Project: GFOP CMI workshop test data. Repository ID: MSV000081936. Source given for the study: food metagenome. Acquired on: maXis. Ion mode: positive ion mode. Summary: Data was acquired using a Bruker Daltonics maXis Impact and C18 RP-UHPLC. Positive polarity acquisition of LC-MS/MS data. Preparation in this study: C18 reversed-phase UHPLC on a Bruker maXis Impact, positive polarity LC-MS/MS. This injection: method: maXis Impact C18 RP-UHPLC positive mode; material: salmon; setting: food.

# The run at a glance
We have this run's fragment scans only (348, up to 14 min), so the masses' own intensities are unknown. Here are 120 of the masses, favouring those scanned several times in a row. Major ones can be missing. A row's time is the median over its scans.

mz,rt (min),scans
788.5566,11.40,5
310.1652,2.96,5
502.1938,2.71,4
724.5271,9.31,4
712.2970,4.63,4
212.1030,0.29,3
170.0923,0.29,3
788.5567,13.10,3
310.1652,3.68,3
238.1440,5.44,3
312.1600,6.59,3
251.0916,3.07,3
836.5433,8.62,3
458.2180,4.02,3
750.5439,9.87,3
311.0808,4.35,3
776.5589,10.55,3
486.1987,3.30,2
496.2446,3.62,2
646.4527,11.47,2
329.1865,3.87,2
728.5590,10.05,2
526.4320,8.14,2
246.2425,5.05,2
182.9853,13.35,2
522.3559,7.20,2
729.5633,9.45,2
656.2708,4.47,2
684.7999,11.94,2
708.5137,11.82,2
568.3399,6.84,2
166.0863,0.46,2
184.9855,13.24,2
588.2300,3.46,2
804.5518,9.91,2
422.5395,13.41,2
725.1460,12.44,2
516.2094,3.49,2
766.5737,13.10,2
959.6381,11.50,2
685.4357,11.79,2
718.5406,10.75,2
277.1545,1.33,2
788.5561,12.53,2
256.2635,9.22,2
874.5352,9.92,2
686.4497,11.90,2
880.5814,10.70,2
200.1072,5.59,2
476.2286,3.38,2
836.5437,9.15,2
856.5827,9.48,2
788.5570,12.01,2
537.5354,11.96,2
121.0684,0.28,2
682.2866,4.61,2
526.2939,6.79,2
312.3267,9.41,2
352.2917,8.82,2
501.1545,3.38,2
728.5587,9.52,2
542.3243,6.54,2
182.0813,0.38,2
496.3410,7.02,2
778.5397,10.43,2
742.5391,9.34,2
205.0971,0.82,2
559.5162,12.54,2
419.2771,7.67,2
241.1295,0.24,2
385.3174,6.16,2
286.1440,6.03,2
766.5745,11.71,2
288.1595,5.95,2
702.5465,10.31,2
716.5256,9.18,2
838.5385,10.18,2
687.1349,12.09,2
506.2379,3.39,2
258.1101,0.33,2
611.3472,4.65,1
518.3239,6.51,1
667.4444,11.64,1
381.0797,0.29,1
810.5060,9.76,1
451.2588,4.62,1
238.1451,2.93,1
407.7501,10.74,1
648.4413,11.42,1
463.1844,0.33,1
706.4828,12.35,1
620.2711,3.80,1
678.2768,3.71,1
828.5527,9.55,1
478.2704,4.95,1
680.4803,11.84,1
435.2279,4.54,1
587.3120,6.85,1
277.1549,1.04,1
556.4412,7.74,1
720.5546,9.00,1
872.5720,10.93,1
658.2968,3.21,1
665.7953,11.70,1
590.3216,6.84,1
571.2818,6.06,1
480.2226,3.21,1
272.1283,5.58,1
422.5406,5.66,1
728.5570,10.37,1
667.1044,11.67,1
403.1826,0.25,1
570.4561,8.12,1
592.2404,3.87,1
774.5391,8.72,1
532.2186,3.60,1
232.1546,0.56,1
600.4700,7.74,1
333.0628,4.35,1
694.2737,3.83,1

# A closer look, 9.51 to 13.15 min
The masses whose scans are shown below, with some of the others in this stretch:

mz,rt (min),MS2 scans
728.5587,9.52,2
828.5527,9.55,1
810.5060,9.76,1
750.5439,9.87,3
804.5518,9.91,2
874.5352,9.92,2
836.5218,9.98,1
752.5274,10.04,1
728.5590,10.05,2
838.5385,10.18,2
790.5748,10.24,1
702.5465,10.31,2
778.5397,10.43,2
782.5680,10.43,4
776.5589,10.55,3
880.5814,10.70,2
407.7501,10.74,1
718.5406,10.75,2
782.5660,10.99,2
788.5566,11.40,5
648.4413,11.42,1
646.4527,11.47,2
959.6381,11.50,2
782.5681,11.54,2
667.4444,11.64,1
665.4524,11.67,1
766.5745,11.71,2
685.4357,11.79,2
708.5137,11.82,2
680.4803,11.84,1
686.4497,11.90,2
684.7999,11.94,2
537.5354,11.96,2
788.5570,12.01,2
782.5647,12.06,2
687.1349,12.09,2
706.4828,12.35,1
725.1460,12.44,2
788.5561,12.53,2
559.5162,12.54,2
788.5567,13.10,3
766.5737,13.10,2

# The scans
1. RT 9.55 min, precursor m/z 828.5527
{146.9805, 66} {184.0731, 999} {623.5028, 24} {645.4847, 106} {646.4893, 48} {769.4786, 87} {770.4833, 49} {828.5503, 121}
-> Best ion formula, uncertain: C46H80NNaO8P+.
Peak assignments:
- 769.4786 C43H71NaO8P+ (loss of C3H9N)
- 828.5503 C46H80NNaO8P+ (precursor)

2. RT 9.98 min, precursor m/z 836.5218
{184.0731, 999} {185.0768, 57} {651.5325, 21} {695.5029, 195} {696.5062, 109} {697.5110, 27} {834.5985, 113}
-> Best ion formula, uncertain: C49H75NO8P+.
Peak assignments:
- 184.0731 C5H15NO4P+
- 695.5029 C47H67O4+

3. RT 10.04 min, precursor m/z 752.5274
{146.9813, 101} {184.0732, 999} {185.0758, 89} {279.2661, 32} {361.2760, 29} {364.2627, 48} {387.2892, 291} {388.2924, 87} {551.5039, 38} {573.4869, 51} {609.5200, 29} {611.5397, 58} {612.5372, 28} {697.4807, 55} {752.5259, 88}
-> A weak lead: PC 34:5, C42H74NO8P, [M+H]+. Another ion of the same compound would help confirm this.
Peak assignments:
- 184.0732 C5H15NO4P+
- 387.2892 C25H39O3+
- 573.4869 C37H65O4+
- 611.5397 C41H71O3+
- 697.4807 C39H70O8P+ (loss of C3H5N)
- 752.5259 C42H75NO8P+ (precursor)

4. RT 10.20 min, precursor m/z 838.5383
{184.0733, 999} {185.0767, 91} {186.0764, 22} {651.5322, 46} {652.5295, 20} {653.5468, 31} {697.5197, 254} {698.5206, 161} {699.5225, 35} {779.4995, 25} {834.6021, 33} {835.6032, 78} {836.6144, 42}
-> Best ion formula, uncertain: C49H77NO8P+. Likely class: Glycerophospholipids.
Peak assignments:
- 184.0733 C5H15NO4P+
- 651.5322 C43H71O4+
- 697.5197 C47H69O4+

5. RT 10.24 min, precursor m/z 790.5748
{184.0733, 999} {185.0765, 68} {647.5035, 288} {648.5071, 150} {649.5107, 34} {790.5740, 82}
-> Level 3: PC O-38:7 | C46H80NO7P | [M+H]+.
Peak assignments:
- 184.0733 C5H15NO4P+
- 790.5740 C46H81NO7P+ (precursor)

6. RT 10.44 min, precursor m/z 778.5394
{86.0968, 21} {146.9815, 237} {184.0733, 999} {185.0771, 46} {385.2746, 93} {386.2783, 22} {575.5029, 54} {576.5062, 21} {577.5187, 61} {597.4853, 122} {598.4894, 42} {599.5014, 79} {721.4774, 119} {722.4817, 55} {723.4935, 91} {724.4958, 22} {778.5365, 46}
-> Ion C44H77NO8P+, likely [M+H]+ of C44H76NO8P; structure open. Likely class: Glycerophospholipids.
Peak assignments:
- 184.0733 C5H15NO4P+
- 385.2746 C25H37O3+
- 575.5029 C37H67O4+
- 577.5187 C37H69O4+
- 599.5014 C39H67O4+
- 721.4774 C41H70O8P+ (loss of C3H7N)
- 723.4935 C41H72O8P+ (loss of C3H5N)
- 778.5365 C44H77NO8P+ (precursor)

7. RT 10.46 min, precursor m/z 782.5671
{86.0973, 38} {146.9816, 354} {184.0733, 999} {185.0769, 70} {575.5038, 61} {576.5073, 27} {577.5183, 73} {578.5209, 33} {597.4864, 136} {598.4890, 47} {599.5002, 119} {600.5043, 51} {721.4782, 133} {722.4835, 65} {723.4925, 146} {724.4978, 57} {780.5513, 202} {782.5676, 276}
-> Best ion formula, uncertain: C44H81NO8P+. Likely class: Glycerophospholipids.
Peak assignments:
- 184.0733 C5H15NO4P+
- 575.5038 C37H67O4+
- 577.5183 C37H69O4+
- 599.5002 C39H67O4+
- 723.4925 C41H72O8P+ (loss of C3H9N)
- 782.5676 C44H81NO8P+ (precursor)

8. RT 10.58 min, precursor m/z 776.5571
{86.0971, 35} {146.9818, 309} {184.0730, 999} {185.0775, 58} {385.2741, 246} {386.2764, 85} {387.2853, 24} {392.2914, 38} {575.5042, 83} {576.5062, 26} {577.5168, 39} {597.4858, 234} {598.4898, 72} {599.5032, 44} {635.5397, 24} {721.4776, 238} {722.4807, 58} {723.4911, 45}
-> Best ion formula, uncertain: C45H79NO7P+.
Peak assignments:
- 184.0730 C5H15NO4P+
- 385.2741 C25H37O3+
- 575.5042 C37H67O4+
- 599.5032 C39H67O4+

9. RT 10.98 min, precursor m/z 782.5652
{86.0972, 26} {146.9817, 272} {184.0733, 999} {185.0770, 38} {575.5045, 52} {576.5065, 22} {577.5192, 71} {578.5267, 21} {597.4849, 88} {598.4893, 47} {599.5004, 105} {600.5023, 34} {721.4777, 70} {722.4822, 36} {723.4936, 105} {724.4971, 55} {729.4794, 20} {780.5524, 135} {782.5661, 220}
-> Best ion formula, uncertain: C44H81NO8P+.
Peak assignments:
- 184.0733 C5H15NO4P+
- 575.5045 C37H67O4+
- 577.5192 C37H69O4+
- 599.5004 C39H67O4+
- 723.4936 C41H72O8P+ (loss of C3H9N)
- 782.5661 C44H81NO8P+ (precursor)

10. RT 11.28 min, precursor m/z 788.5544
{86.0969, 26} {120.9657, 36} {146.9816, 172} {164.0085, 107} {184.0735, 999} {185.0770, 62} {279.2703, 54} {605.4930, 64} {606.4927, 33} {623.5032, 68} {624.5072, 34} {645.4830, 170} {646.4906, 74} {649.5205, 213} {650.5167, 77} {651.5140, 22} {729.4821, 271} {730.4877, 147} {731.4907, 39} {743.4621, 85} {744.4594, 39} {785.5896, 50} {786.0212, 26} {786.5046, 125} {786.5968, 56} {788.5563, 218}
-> Best ion formula, uncertain: C44H80NNaO7P+.
Peak assignments:
- 146.9816 C2H5NaO4P+
- 164.0085 C2H8NNaO4P+
- 649.5205 C43H69O4+
- 729.4821 C41H71NaO7P+ (loss of C3H9N)
- 730.4877 C41H72NaO7P+•
- 788.5563 C44H80NNaO7P+ (precursor)

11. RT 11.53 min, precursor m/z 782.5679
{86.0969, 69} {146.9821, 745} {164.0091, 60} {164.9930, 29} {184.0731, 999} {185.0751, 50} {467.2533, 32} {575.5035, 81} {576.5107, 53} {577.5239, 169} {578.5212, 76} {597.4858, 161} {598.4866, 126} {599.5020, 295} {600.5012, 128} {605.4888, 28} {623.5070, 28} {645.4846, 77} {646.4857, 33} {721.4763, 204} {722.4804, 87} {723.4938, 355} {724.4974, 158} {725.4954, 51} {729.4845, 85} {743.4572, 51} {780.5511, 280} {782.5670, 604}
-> Best ion formula, uncertain: C42H82NNaO8P+.
Peak assignments:
- 86.0969 C5H12N+
- 146.9821 C2H5NaO4P+
- 164.0091 C2H8NNaO4P+
- 577.5239 C40H67NO+•
- 723.4938 C39H73NaO8P+ (loss of C3H9N)
- 782.5670 C42H82NNaO8P+ (precursor)

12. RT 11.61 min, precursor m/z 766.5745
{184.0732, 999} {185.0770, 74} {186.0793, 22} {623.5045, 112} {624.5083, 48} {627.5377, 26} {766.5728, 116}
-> Lipid: PC O-36:5 (C44H80NO7P, [M+H]+).
Peak assignments:
- 184.0732 C5H15NO4P+
- 623.5045 C41H67O4+
- 766.5728 C44H81NO7P+ (precursor)

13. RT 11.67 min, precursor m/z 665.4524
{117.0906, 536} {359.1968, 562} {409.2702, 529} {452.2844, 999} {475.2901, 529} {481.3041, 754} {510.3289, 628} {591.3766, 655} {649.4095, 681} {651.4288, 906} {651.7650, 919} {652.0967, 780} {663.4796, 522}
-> Best ion formula, uncertain: C42H64O4P+. What was isolated is the M+2 isotope of that ion.

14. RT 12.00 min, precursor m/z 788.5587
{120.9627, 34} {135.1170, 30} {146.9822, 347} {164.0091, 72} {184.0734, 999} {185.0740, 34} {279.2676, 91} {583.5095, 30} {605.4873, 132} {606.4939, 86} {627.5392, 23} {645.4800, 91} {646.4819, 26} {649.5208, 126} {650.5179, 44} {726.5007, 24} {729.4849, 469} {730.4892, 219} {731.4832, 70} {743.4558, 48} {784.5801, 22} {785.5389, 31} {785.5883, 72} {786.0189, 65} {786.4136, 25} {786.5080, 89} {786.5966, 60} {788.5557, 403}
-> Best ion formula, uncertain: C44H80NNaO7P+.
Peak assignments:
- 146.9822 C2H5NaO4P+
- 164.0091 C2H8NNaO4P+
- 279.2676 C19H35O+
- 649.5208 C43H69O4+
- 729.4849 C41H71NaO7P+ (loss of C3H9N)
- 788.5557 C44H80NNaO7P+ (precursor)

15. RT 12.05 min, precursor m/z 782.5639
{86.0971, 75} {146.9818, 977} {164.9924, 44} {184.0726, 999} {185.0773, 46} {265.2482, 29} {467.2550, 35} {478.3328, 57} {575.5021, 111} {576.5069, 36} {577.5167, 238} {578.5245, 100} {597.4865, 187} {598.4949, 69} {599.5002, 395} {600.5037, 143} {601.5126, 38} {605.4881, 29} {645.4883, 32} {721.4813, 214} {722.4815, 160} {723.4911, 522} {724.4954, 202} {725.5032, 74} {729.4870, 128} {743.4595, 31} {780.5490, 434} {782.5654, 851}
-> Best ion formula, uncertain: C42H82NNaO8P+.
Peak assignments:
- 86.0971 C5H12N+
- 146.9818 C2H5NaO4P+
- 164.9924 C2H7NaO5P+
- 723.4911 C39H73NaO8P+ (loss of C3H9N)
- 782.5654 C42H82NNaO8P+ (precursor)

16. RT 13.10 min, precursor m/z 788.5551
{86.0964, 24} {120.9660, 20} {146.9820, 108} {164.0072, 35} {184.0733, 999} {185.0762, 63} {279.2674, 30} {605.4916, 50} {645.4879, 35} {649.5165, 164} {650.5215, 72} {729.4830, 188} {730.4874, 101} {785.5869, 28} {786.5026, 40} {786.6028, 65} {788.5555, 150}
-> Best ion formula, uncertain: C44H80NNaO7P+.
Peak assignments:
- 146.9820 C2H5NaO4P+
- 729.4830 C41H71NaO7P+ (loss of C3H9N)
- 730.4874 C41H72NaO7P+•
- 788.5555 C44H80NNaO7P+ (precursor)

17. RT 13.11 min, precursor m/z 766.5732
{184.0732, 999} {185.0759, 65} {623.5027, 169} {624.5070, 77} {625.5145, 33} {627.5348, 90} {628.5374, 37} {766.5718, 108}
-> Lipid: PC O-36:5 (C44H80NO7P, [M+H]+).
Peak assignments:
- 184.0732 C5H15NO4P+
- 627.5348 C41H71O4+
- 766.5718 C44H81NO7P+ (precursor)

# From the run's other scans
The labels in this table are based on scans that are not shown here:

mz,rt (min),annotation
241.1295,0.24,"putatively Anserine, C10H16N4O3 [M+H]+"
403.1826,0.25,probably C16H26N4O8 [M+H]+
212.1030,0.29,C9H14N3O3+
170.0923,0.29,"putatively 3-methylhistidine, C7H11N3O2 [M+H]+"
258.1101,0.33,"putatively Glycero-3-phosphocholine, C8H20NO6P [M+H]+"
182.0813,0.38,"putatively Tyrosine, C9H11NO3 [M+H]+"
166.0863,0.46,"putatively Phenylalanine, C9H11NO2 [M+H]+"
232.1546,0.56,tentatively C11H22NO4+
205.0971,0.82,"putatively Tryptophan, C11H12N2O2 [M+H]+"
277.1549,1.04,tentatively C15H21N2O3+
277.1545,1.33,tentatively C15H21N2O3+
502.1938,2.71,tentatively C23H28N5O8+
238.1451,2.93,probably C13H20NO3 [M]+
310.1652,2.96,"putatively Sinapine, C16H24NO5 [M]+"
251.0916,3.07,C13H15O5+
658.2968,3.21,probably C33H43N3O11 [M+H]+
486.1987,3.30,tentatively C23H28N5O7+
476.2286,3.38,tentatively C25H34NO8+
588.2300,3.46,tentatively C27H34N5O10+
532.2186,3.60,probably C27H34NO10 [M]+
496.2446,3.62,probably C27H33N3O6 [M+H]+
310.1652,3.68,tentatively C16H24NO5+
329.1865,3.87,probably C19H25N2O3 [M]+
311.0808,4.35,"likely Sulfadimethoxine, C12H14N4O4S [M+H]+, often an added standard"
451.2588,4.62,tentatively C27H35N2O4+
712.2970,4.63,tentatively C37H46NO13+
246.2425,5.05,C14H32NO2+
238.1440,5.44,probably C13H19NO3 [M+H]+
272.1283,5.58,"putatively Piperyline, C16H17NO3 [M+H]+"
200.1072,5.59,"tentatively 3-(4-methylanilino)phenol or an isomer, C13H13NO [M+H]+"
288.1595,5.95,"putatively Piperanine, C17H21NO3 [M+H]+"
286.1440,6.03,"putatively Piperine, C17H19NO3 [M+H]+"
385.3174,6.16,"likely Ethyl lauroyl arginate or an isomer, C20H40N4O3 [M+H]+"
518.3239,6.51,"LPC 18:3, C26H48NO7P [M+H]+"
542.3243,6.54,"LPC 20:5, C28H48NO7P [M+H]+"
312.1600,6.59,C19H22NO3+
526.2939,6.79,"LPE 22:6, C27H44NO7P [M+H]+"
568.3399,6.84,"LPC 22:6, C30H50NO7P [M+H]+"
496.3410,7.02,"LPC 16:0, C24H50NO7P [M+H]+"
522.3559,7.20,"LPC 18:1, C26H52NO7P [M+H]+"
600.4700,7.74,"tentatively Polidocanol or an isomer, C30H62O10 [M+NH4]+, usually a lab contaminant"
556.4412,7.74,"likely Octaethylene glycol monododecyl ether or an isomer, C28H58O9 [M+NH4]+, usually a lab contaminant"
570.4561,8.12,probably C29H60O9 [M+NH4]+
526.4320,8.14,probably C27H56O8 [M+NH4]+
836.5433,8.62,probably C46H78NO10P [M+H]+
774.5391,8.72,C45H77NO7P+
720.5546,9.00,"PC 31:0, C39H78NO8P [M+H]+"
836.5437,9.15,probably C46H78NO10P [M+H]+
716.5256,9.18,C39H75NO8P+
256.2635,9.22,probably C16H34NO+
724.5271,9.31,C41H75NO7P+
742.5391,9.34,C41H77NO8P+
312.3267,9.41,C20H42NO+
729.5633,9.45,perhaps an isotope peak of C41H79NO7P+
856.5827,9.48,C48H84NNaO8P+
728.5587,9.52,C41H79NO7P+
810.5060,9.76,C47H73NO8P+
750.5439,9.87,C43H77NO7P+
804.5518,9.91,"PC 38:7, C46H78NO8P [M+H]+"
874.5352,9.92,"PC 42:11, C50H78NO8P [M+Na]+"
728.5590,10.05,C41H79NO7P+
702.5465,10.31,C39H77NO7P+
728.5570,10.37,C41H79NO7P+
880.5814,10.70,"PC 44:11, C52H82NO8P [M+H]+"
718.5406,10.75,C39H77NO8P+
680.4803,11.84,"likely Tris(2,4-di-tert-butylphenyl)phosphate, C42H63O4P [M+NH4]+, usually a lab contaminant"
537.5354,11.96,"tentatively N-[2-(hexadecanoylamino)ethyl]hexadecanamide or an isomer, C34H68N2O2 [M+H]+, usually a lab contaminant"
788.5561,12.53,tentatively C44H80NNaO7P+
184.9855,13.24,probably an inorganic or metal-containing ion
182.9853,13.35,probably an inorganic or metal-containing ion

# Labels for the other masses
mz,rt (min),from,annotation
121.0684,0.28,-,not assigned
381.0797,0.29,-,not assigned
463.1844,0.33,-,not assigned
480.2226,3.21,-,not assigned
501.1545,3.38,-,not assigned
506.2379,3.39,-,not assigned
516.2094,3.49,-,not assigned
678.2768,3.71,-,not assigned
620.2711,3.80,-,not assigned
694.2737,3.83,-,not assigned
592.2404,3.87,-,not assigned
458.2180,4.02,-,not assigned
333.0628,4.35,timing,"probably [M+Na]+ of the molecule that gives 311.0808 (likely Sulfadimethoxine), often an added standard"
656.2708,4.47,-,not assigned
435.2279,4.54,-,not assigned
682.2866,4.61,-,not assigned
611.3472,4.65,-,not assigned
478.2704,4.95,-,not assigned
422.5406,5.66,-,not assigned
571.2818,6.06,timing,probably [2M+H]+ of the molecule that gives 286.1440 (putatively Piperine)
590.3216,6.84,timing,probably [M+Na]+ of the molecule that gives 568.3399 (LPC 22:6)
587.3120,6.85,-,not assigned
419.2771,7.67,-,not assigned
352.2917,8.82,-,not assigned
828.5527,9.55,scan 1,tentatively C46H80NNaO8P+
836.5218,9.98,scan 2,tentatively C49H75NO8P+
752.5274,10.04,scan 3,"tentatively PC 34:5, C42H74NO8P [M+H]+"
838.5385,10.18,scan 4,tentatively C49H77NO8P+
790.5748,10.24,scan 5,"PC O-38:7, C46H80NO7P [M+H]+"
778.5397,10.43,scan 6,probably C44H76NO8P [M+H]+
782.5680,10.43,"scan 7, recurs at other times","tentatively C44H81NO8P+ (perhaps background, or a peak's tail)"
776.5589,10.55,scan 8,tentatively C45H79NO7P+
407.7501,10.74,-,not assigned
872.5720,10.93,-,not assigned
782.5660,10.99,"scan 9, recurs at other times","tentatively C44H81NO8P+ (perhaps background, or a peak's tail)"
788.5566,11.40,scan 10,tentatively C44H80NNaO7P+
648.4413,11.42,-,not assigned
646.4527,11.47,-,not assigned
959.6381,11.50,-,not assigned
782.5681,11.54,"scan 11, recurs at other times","tentatively C42H82NNaO8P+ (perhaps background, or a peak's tail)"
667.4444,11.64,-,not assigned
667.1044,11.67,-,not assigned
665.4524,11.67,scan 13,perhaps an isotope peak of C42H64O4P+
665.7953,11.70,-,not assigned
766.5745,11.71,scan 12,"PC O-36:5, C44H80NO7P [M+H]+"
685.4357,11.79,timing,"probably [M+Na]+ of the molecule that gives 680.4803 (likely Tris(2,4-di-tert-butylphenyl)phosphate), usually a lab contaminant"
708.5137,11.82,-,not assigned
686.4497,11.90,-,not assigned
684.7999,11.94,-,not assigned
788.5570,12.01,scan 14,tentatively C44H80NNaO7P+
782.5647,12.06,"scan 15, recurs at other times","tentatively C42H82NNaO8P+ (perhaps background, or a peak's tail)"
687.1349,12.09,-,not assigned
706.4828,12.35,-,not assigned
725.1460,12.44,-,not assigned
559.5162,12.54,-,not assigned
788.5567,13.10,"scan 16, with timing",probably [M+Na]+ of the molecule that gives 766.5737 (PC O-36:5)
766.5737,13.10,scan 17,"PC O-36:5, C44H80NO7P [M+H]+"
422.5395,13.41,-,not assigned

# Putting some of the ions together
- At 4.35 min, 2 masses probably come from one molecule, likely Sulfadimethoxine (C12H14N4O4S), often an added standard: 311.0808 [M+H]+ and 333.0628 [M+Na]+.
- At 6.03 min, 2 masses probably come from one molecule, putatively Piperine (C17H19NO3): 286.1440 [M+H]+ and 571.2818 [2M+H]+.
- At 6.84 min, 2 masses probably come from one molecule, LPC 22:6 (C30H50NO7P): 568.3399 [M+H]+ and 590.3216 [M+Na]+.
- At 11.84 min, 2 masses probably come from one molecule, likely Tris(2,4-di-tert-butylphenyl)phosphate (C42H63O4P), usually a lab contaminant: 680.4803 [M+NH4]+ and 685.4357 [M+Na]+.
- At 13.10 min, 2 masses probably come from one molecule, PC O-36:5 (C44H80NO7P): 766.5737 [M+H]+ and 788.5567 [M+Na]+.